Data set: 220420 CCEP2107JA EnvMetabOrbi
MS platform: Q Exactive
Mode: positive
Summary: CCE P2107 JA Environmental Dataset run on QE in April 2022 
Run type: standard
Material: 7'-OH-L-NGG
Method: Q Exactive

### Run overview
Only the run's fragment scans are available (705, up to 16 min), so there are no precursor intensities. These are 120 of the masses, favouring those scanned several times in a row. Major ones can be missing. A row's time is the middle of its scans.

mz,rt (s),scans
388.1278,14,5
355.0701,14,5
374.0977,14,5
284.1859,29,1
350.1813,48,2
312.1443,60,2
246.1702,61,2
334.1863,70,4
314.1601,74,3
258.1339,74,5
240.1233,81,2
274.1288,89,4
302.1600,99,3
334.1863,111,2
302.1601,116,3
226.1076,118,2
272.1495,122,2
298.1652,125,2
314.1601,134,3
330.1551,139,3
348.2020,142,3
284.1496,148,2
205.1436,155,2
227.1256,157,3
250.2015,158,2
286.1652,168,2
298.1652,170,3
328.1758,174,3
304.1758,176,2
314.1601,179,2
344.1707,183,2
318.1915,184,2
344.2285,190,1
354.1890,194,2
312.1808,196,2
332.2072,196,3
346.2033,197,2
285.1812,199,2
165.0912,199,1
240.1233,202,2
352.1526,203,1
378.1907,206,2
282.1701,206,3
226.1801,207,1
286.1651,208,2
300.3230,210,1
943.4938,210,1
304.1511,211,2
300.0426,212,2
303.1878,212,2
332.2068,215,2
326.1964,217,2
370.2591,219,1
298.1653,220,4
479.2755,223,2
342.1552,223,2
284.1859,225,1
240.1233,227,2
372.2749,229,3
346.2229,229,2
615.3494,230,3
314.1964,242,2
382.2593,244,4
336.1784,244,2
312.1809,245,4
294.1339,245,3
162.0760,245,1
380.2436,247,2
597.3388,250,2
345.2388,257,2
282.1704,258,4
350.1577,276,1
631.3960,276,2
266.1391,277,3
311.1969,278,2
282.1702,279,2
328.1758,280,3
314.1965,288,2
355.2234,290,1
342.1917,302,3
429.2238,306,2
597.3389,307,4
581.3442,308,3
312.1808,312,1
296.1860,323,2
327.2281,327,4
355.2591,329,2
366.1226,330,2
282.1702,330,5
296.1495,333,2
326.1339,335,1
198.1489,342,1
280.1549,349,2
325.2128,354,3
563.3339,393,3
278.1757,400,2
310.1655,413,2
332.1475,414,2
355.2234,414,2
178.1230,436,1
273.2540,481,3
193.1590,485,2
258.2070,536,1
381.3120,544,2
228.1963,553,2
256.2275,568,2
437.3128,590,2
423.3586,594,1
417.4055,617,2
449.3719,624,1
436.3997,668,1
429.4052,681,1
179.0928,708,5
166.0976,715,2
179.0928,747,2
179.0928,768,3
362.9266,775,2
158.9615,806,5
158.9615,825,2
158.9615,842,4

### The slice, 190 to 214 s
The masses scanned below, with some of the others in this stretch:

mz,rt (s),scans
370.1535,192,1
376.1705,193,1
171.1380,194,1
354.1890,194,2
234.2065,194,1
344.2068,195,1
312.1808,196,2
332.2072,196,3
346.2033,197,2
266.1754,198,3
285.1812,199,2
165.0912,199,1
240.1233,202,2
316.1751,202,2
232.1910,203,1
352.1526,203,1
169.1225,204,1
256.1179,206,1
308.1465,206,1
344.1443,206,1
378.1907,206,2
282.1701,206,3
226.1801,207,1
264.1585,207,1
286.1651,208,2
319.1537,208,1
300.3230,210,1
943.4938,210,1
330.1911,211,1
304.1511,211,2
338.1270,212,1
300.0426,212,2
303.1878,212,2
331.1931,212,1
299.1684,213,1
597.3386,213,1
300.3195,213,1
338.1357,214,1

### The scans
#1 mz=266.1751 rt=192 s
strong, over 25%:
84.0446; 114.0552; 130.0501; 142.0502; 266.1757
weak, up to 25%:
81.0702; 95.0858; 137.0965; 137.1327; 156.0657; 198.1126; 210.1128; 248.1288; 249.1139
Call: Ion formula C15H24NO3+; adduct and structure open.
Peak assignments: 266.1757 = precursor | 210.1128 = C11H16NO3+ loss of C4H8 | 198.1126 = C10H16NO3+ loss of C5H8 | 156.0657 = C7H10NO3+ | 142.0502 = C6H8NO3+ | 137.1327 = C10H17+ | 114.0552 = C5H8NO2+ | 95.0858 = C7H11+ | 84.0446 = C4H6NO+ | 81.0702 = C6H9+

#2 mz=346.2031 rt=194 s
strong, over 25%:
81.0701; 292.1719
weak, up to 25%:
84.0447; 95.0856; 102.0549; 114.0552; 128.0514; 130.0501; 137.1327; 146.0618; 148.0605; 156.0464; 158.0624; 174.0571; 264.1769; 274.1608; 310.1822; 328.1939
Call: Tentative composition C20H28NO4+.

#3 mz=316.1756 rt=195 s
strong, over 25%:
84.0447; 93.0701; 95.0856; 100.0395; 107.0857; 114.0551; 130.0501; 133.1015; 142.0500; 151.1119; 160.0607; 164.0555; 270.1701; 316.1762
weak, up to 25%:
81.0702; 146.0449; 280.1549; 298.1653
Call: Ion C15H26NO6+, likely [M+H]+ of C15H25NO6; structure open. Class: Carboxylic acids and derivatives.
Peak assignments: 316.1762 = precursor | 298.1653 = C15H24NO5+ loss of H2O | 280.1549 = C15H22NO4+ loss of 2 H2O | 270.1701 = C14H24NO4+ loss of CH2O2 | 164.0555 = C5H10NO5+ | 160.0607 = C6H10NO4+ | 151.1119 = C10H15O+ | 146.0449 = C5H8NO4+ | 142.0500 = C6H8NO3+ | 133.1015 = C10H13+ | 114.0551 = C5H8NO2+ | 107.0857 = C8H11+ | 100.0395 = C4H6NO2+ | 95.0856 = C7H11+ | 93.0701 = C7H9+ | 84.0447 = C4H6NO+ | 81.0702 = C6H9+

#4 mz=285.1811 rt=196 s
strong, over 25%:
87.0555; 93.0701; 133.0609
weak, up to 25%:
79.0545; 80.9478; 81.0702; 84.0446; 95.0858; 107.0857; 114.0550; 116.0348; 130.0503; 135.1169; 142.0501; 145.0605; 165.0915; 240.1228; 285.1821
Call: Tentative composition C14H25N2O4+.
Peak assignments: 285.1821 = precursor | 240.1228 = C12H18NO4+ loss of C2H7N | 142.0501 = C6H8NO3+ | 135.1169 = C10H15+ | 133.0609 = C4H9N2O3+ | 116.0348 = C4H6NO3+ | 114.0550 = C5H8NO2+ | 107.0857 = C8H11+ | 95.0858 = C7H11+ | 93.0701 = C7H9+ | 87.0555 = C3H7N2O+ | 79.0545 = C6H7+

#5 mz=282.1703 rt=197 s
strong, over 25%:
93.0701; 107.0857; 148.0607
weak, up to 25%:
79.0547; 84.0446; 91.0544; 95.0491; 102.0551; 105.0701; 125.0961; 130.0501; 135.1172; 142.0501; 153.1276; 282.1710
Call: Ion formula C15H24NO4+; adduct and structure open.
Peak assignments: 282.1710 = precursor | 148.0607 = C5H10NO4+ | 135.1172 = C10H15+ | 125.0961 = C8H13O+ | 107.0857 = C8H11+ | 102.0551 = C4H8NO2+ | 93.0701 = C7H9+ | 91.0544 = C7H7+ | 84.0446 = C4H6NO+ | 79.0547 = C6H7+

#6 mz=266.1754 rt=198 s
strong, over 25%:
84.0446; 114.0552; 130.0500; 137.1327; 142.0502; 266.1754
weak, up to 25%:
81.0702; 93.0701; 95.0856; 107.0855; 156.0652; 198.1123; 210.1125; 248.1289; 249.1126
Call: Ion formula C15H24NO3+; adduct and structure open.
Peak assignments: 266.1754 = precursor | 198.1123 = C10H16NO3+ loss of C5H8 | 156.0652 = C7H10NO3+ | 142.0502 = C6H8NO3+ | 137.1327 = C10H17+ | 114.0552 = C5H8NO2+ | 95.0856 = C7H11+ | 84.0446 = C4H6NO+ | 81.0702 = C6H9+

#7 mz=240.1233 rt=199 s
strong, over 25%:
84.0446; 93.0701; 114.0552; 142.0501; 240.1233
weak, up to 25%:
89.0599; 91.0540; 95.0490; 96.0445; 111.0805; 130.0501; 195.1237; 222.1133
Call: Ion formula C12H18NO4+; adduct and structure open.
Peak assignments: 240.1233 = precursor | 222.1133 = C12H16NO3+ loss of H2O | 142.0501 = C6H8NO3+ loss of C6H10O | 114.0552 = C5H8NO2+ | 111.0805 = C7H11O+ | 93.0701 = C7H9+ | 84.0446 = C4H6NO+

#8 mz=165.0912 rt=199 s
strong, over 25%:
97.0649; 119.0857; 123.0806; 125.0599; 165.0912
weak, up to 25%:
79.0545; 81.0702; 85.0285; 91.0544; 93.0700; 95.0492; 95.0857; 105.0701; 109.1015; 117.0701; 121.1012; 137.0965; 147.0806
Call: Ion formula C10H13O2+; adduct and structure open.
Peak assignments: 165.0912 = precursor | 147.0806 = C10H11O+ loss of H2O | 137.0965 = C9H13O+ loss of CO | 125.0599 = C7H9O2+ loss of C3H4 | 123.0806 = C8H11O+ loss of C2H2O | 119.0857 = C9H11+ loss of CH2O2 | 109.1015 = C8H13+ loss of C2O2 | 105.0701 = C8H9+ loss of C2H4O2 | 97.0649 = C6H9O+ loss of C4H4O | 95.0857 = C7H11+ loss of C3H2O2 | 91.0544 = C7H7+ loss of C3H6O2 | 79.0545 = C6H7+ loss of C4H6O2

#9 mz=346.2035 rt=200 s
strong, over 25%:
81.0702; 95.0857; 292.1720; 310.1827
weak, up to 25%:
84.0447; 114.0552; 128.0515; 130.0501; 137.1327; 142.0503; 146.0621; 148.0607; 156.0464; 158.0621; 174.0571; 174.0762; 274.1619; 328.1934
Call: Losses from the precursor: 2 H2O to 310.1827, 3 H2O to 292.1720. Fragments with one fitting formula: 174.0762 C7H12NO4+, 148.0607 C5H10NO4+, 142.0503 C6H8NO3+, 137.1327 C10H17+, 114.0552 C5H8NO2+, 95.0857 C7H11+, 84.0447 C4H6NO+, 81.0702 C6H9+. Commonly read as 84.0447 (glutamate or glutamine fragment), though other structures fit.

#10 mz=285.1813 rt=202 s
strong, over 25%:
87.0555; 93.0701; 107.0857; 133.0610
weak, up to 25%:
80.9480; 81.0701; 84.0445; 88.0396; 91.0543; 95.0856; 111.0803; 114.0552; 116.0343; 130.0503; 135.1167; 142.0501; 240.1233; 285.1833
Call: Tentative composition C14H25N2O4+.
Peak assignments: 285.1833 = precursor | 240.1233 = C12H18NO4+ loss of C2H7N | 142.0501 = C6H8NO3+ | 135.1167 = C10H15+ | 133.0610 = C4H9N2O3+ | 116.0343 = C4H6NO3+ | 114.0552 = C5H8NO2+ | 107.0857 = C8H11+ | 95.0856 = C7H11+ | 93.0701 = C7H9+ | 91.0543 = C7H7+ | 87.0555 = C3H7N2O+ | 84.0445 = C4H6NO+

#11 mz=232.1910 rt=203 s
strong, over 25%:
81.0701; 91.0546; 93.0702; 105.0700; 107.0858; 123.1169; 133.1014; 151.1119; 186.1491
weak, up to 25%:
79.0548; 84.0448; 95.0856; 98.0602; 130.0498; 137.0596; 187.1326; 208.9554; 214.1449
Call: Tentative composition C12H26NO3+.
Peak assignments: 187.1326 = C10H19O3+ loss of C2H7N | 186.1491 = C10H20NO2+ loss of C2H6O | 151.1119 = C10H15O+ | 133.1014 = C10H13+ | 123.1169 = C9H15+ | 107.0858 = C8H11+ | 105.0700 = C8H9+ | 98.0602 = C5H8NO+ | 95.0856 = C7H11+ | 93.0702 = C7H9+ | 91.0546 = C7H7+ | 84.0448 = C4H6NO+ | 81.0701 = C6H9+ | 79.0548 = C6H7+

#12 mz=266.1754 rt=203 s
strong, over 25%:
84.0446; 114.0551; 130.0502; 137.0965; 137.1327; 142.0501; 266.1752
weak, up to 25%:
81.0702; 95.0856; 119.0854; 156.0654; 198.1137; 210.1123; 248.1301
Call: Ion formula C15H24NO3+; adduct and structure open.
Peak assignments: 266.1752 = precursor | 210.1123 = C11H16NO3+ loss of C4H8 | 156.0654 = C7H10NO3+ | 142.0501 = C6H8NO3+ | 137.1327 = C10H17+ | 137.0965 = C9H13O+ | 119.0854 = C9H11+ | 114.0551 = C5H8NO2+ | 95.0856 = C7H11+ | 84.0446 = C4H6NO+ | 81.0702 = C6H9+

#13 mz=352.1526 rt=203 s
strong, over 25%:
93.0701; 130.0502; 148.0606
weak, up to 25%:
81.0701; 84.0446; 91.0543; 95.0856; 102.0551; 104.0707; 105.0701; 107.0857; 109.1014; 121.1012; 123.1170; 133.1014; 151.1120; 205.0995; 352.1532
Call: C15H27ClNO6+ fits the precursor's mass; [M+H]+ of C15H26ClNO6. Structure not assigned.
Peak assignments: 352.1532 = precursor | 205.0995 = C10H18ClO2+ | 151.1120 = C10H15O+ | 148.0606 = C5H10NO4+ | 133.1014 = C10H13+ | 123.1170 = C9H15+ | 121.1012 = C9H13+ | 109.1014 = C8H13+ | 107.0857 = C8H11+ | 105.0701 = C8H9+ | 104.0707 = C4H10NO2+ | 102.0551 = C4H8NO2+ | 93.0701 = C7H9+ | 91.0543 = C7H7+ | 84.0446 = C4H6NO+ | 81.0701 = C6H9+

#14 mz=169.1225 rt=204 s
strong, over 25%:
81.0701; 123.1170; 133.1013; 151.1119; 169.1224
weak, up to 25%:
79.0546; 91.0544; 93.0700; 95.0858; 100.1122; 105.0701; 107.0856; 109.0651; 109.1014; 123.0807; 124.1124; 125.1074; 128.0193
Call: Ion formula C10H17O2+; adduct and structure open.
Peak assignments: 169.1224 = precursor | 151.1119 = C10H15O+ loss of H2O | 133.1013 = C10H13+ loss of 2 H2O | 123.1170 = C9H15+ loss of CH2O2 | 123.0807 = C8H11O+ loss of C2H6O | 109.1014 = C8H13+ loss of C2H4O2 | 109.0651 = C7H9O+ loss of C3H8O | 107.0856 = C8H11+ loss of C2H6O2 | 105.0701 = C8H9+ | 95.0858 = C7H11+ loss of C3H6O2 | 93.0700 = C7H9+ loss of C3H8O2 | 91.0544 = C7H7+ | 81.0701 = C6H9+ loss of C4H8O2 | 79.0546 = C6H7+ loss of C4H10O2

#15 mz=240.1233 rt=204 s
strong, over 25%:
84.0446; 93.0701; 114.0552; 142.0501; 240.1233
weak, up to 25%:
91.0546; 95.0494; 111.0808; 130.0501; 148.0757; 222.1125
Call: Ion formula C12H18NO4+; adduct and structure open. Class: Carboxylic acids and derivatives.
Peak assignments: 240.1233 = precursor | 222.1125 = C12H16NO3+ loss of H2O | 148.0757 = C9H10NO+ loss of C3H8O3 | 142.0501 = C6H8NO3+ loss of C6H10O | 114.0552 = C5H8NO2+ | 111.0808 = C7H11O+ | 93.0701 = C7H9+ | 91.0546 = C7H7+ | 84.0446 = C4H6NO+

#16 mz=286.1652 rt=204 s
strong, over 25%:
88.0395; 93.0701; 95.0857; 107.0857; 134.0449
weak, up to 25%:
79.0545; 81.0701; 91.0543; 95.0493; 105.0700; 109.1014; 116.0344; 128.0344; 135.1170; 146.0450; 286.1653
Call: Ion C14H24NO5+, likely [M+H]+ of C14H23NO5; structure open.
Peak assignments: 286.1653 = precursor | 146.0450 = C5H8NO4+ | 135.1170 = C10H15+ | 134.0449 = C4H8NO4+ | 116.0344 = C4H6NO3+ | 107.0857 = C8H11+ | 95.0857 = C7H11+ | 93.0701 = C7H9+ | 91.0543 = C7H7+ | 88.0395 = C3H6NO2+ | 81.0701 = C6H9+ | 79.0545 = C6H7+

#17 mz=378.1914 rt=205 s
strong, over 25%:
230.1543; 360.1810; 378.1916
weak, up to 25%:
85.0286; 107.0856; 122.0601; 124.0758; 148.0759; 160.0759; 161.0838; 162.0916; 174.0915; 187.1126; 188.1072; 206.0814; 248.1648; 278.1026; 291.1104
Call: Ion C20H28NO6+, likely [M+H]+ of C20H27NO6; structure open.
Peak assignments: 378.1916 = precursor | 360.1810 = C20H26NO5+ loss of H2O | 278.1026 = C14H16NO5+ | 230.1543 = C15H20NO+ | 188.1072 = C12H14NO+ | 174.0915 = C11H12NO+ | 162.0916 = C10H12NO+ | 161.0838 = C10H11NO+• | 160.0759 = C10H10NO+ | 124.0758 = C7H10NO+ | 85.0286 = C4H5O2+

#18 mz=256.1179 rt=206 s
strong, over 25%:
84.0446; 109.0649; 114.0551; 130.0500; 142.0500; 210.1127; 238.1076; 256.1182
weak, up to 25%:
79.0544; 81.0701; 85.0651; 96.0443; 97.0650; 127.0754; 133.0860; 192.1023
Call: Ion C12H18NO5+, likely [M+H]+ of C12H17NO5; structure open.
Peak assignments: 256.1182 = precursor | 238.1076 = C12H16NO4+ loss of H2O | 210.1127 = C11H16NO3+ loss of CH2O2 | 192.1023 = C11H14NO2+ loss of CH2O2 + H2O | 142.0500 = C6H8NO3+ | 127.0754 = C7H11O2+ | 114.0551 = C5H8NO2+ | 109.0649 = C7H9O+ | 97.0650 = C6H9O+ | 85.0651 = C5H9O+ | 84.0446 = C4H6NO+ | 81.0701 = C6H9+

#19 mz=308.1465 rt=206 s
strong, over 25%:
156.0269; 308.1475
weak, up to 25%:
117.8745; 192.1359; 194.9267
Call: Elutes with scan 16, and the two masses fit one molecule, C14H23NO5, as [M+H]+ there and [M+Na]+ here. The ion is then C14H23NNaO5+.
Peak assignments: 308.1475 = precursor | 192.1359 = C10H19NNaO+ | 156.0269 = C4H7NNaO4+

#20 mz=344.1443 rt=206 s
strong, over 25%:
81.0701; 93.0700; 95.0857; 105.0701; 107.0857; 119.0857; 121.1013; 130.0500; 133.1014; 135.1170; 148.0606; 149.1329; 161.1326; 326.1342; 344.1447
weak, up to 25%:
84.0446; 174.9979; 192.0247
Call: Losses from the precursor: H2O to 326.1342. Fragments with one fitting formula: 161.1326 C12H17+, 149.1329 C11H17+, 148.0606 C5H10NO4+, 135.1170 C10H15+, 133.1014 C10H13+, 121.1013 C9H13+, 119.0857 C9H11+, 107.0857 C8H11+, 105.0701 C8H9+, 95.0857 C7H11+, 93.0700 C7H9+, 84.0446 C4H6NO+, 81.0701 C6H9+. Commonly read as 84.0446 (glutamate or glutamine fragment), though other structures fit.

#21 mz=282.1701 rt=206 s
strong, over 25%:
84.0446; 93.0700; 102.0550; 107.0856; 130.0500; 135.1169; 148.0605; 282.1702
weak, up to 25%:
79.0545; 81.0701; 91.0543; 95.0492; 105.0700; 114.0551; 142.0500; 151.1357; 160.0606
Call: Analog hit: N-geranyl-L-glutamic acid | CC(C)=CCCC(C)=CCNC(CCC(=O)O)C(=O)O | [M+H]+ | delta -2.0157 | -H2. (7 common, 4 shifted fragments) Likely C15H23NO4, observed as [M+H]+. The formula is firmer than the structure.
Peak assignments: 282.1702 = precursor | 160.0606 = C6H10NO4+ | 148.0605 = C5H10NO4+ | 142.0500 = C6H8NO3+ | 135.1169 = C10H15+ | 114.0551 = C5H8NO2+ | 107.0856 = C8H11+ | 102.0550 = C4H8NO2+ | 93.0700 = C7H9+ | 84.0446 = C4H6NO+ | 81.0701 = C6H9+ | 79.0545 = C6H7+

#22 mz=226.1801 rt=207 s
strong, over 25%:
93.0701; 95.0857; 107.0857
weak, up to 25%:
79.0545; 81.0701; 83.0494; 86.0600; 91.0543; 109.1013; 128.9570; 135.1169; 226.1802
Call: Ion formula C13H24NO2+; adduct and structure open.
Peak assignments: 226.1802 = precursor | 135.1169 = C10H15+ loss of C3H9NO2 | 109.1013 = C8H13+ | 107.0857 = C8H11+ | 95.0857 = C7H11+ | 93.0701 = C7H9+ | 91.0543 = C7H7+ | 86.0600 = C4H8NO+ | 81.0701 = C6H9+ | 79.0545 = C6H7+

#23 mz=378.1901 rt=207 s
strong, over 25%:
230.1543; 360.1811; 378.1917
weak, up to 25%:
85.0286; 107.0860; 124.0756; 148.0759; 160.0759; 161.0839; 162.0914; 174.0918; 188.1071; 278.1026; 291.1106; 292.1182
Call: Ion C20H28NO6+, likely [M+H]+ of C20H27NO6; structure open.
Peak assignments: 378.1917 = precursor | 360.1811 = C20H26NO5+ loss of H2O | 278.1026 = C14H16NO5+ | 230.1543 = C15H20NO+ | 188.1071 = C12H14NO+ | 174.0918 = C11H12NO+ | 162.0914 = C10H12NO+ | 161.0839 = C10H11NO+• | 160.0759 = C10H10NO+ | 107.0860 = C8H11+ | 85.0286 = C4H5O2+

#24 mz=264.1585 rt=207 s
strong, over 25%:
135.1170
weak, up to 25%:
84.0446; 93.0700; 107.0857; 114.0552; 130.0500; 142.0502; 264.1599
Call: Level 3: related to the [M+H]+ ion of a known compound, CC1=C(CN2CCCC2C(=O)O)C(C)(C)CC=C1, with +O -H2 (+13.9793 Da). 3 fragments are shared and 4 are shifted. Ion C15H22NO3+, neutral C15H21NO3. Most simply CH2 oxidized to a carbonyl, position undetermined. Treat the relationship as a lead only.
Peak assignments: 264.1599 = precursor | 142.0502 = C6H8NO3+ | 135.1170 = C10H15+ | 114.0552 = C5H8NO2+ | 107.0857 = C8H11+ | 93.0700 = C7H9+ | 84.0446 = C4H6NO+

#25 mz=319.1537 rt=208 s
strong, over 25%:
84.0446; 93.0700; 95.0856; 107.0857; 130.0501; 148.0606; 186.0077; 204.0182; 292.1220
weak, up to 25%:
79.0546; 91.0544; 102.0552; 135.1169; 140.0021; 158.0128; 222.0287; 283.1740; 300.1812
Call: Fragments with one fitting formula: 135.1169 C10H15+, 107.0857 C8H11+, 102.0552 C4H8NO2+, 95.0856 C7H11+, 93.0700 C7H9+, 91.0544 C7H7+, 84.0446 C4H6NO+, 79.0546 C6H7+. Commonly read as 84.0446 (glutamate or glutamine fragment), though other structures fit.

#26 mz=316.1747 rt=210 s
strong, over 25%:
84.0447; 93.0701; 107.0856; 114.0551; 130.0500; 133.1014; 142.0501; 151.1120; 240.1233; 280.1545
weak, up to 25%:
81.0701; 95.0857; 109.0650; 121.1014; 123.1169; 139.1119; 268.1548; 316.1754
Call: Ion C15H26NO6+, likely [M+H]+ of C15H25NO6; structure open.
Peak assignments: 316.1754 = precursor | 280.1545 = C15H22NO4+ loss of 2 H2O | 268.1548 = C14H22NO4+ loss of CH4O2 | 240.1233 = C12H18NO4+ loss of C3H8O2 | 151.1120 = C10H15O+ | 142.0501 = C6H8NO3+ | 139.1119 = C9H15O+ | 133.1014 = C10H13+ | 123.1169 = C9H15+ | 121.1014 = C9H13+ | 114.0551 = C5H8NO2+ | 109.0650 = C7H9O+ | 107.0856 = C8H11+ | 95.0857 = C7H11+ | 93.0701 = C7H9+ | 84.0447 = C4H6NO+ | 81.0701 = C6H9+

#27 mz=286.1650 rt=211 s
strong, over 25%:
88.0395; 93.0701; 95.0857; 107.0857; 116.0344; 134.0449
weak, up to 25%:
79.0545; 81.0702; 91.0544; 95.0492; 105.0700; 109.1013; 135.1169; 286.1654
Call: Ion C14H24NO5+, likely [M+H]+ of C14H23NO5; structure open.
Peak assignments: 286.1654 = precursor | 135.1169 = C10H15+ | 134.0449 = C4H8NO4+ | 116.0344 = C4H6NO3+ | 107.0857 = C8H11+ | 95.0857 = C7H11+ | 93.0701 = C7H9+ | 91.0544 = C7H7+ | 88.0395 = C3H6NO2+ | 81.0702 = C6H9+ | 79.0545 = C6H7+

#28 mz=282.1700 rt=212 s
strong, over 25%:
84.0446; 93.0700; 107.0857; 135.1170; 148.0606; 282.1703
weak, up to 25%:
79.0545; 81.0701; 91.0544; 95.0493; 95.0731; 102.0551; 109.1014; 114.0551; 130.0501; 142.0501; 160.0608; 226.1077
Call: Ion C15H24NO4+, likely [M+H]+ of C15H23NO4; structure open.
Peak assignments: 282.1703 = precursor | 226.1077 = C11H16NO4+ loss of C4H8 | 160.0608 = C6H10NO4+ | 148.0606 = C5H10NO4+ | 142.0501 = C6H8NO3+ | 135.1170 = C10H15+ | 114.0551 = C5H8NO2+ | 109.1014 = C8H13+ | 107.0857 = C8H11+ | 102.0551 = C4H8NO2+ | 93.0700 = C7H9+ | 91.0544 = C7H7+ | 84.0446 = C4H6NO+ | 79.0545 = C6H7+
Structure candidates for C15H23NO4 [M+H]+, most likely first: CC1=C(CNC(CCC(=O)O)C(=O)O)C(C)(C)CC=C1: 19% | something else: 81%

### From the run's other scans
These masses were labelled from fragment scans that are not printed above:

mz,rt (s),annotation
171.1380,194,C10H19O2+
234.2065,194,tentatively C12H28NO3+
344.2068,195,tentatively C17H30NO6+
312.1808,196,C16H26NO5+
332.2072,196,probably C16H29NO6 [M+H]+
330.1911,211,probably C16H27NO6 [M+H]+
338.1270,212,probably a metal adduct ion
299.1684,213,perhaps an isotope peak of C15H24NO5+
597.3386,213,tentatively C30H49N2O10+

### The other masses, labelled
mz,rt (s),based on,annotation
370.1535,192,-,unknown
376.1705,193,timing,probably [M+2Na-H]+ of the molecule that gives 332.2072 (C16H29NO6)
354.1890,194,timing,probably [M+Na]+ of the molecule that gives 332.2072 (C16H29NO6)
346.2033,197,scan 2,tentatively C20H28NO4+
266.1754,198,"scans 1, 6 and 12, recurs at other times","C15H24NO3+ (perhaps background, or a peak's tail)"
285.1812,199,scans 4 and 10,tentatively C14H25N2O4+
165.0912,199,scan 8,C10H13O2+
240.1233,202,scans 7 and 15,C12H18NO4+
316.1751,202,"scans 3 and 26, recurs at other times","probably C15H25NO6 [M+H]+ (perhaps background, or a peak's tail)"
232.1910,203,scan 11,tentatively C12H26NO3+
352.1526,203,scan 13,probably C15H26ClNO6 [M+H]+
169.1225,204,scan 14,C10H17O2+
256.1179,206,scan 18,probably C12H17NO5 [M+H]+
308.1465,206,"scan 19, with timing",probably [M+Na]+ of the molecule that gives 286.1651 (C14H23NO5)
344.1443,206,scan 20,unknown
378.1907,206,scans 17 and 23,probably C20H27NO6 [M+H]+
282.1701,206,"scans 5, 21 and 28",probably C15H23NO4 [M+H]+
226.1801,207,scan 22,C13H24NO2+
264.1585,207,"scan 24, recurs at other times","probably C15H21NO3 [M+H]+ (perhaps background, or a peak's tail)"
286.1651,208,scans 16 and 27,probably C14H23NO5 [M+H]+
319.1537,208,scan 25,unknown
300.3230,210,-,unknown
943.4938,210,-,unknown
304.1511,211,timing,probably [M+Na]+ of the molecule that gives 282.1701 (C15H23NO4)
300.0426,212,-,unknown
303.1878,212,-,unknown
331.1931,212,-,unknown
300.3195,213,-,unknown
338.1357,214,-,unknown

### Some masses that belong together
- At 196 s, 3 masses probably come from one molecule, C16H29NO6: 332.2072 [M+H]+, 354.1890 [M+Na]+ and 376.1705 [M+2Na-H]+.
- At 206 s, 2 masses probably come from one molecule, C15H23NO4: 282.1701 [M+H]+ and 304.1511 [M+Na]+.
- At 208 s, 2 masses probably come from one molecule, C14H23NO5: 286.1651 [M+H]+ and 308.1465 [M+Na]+.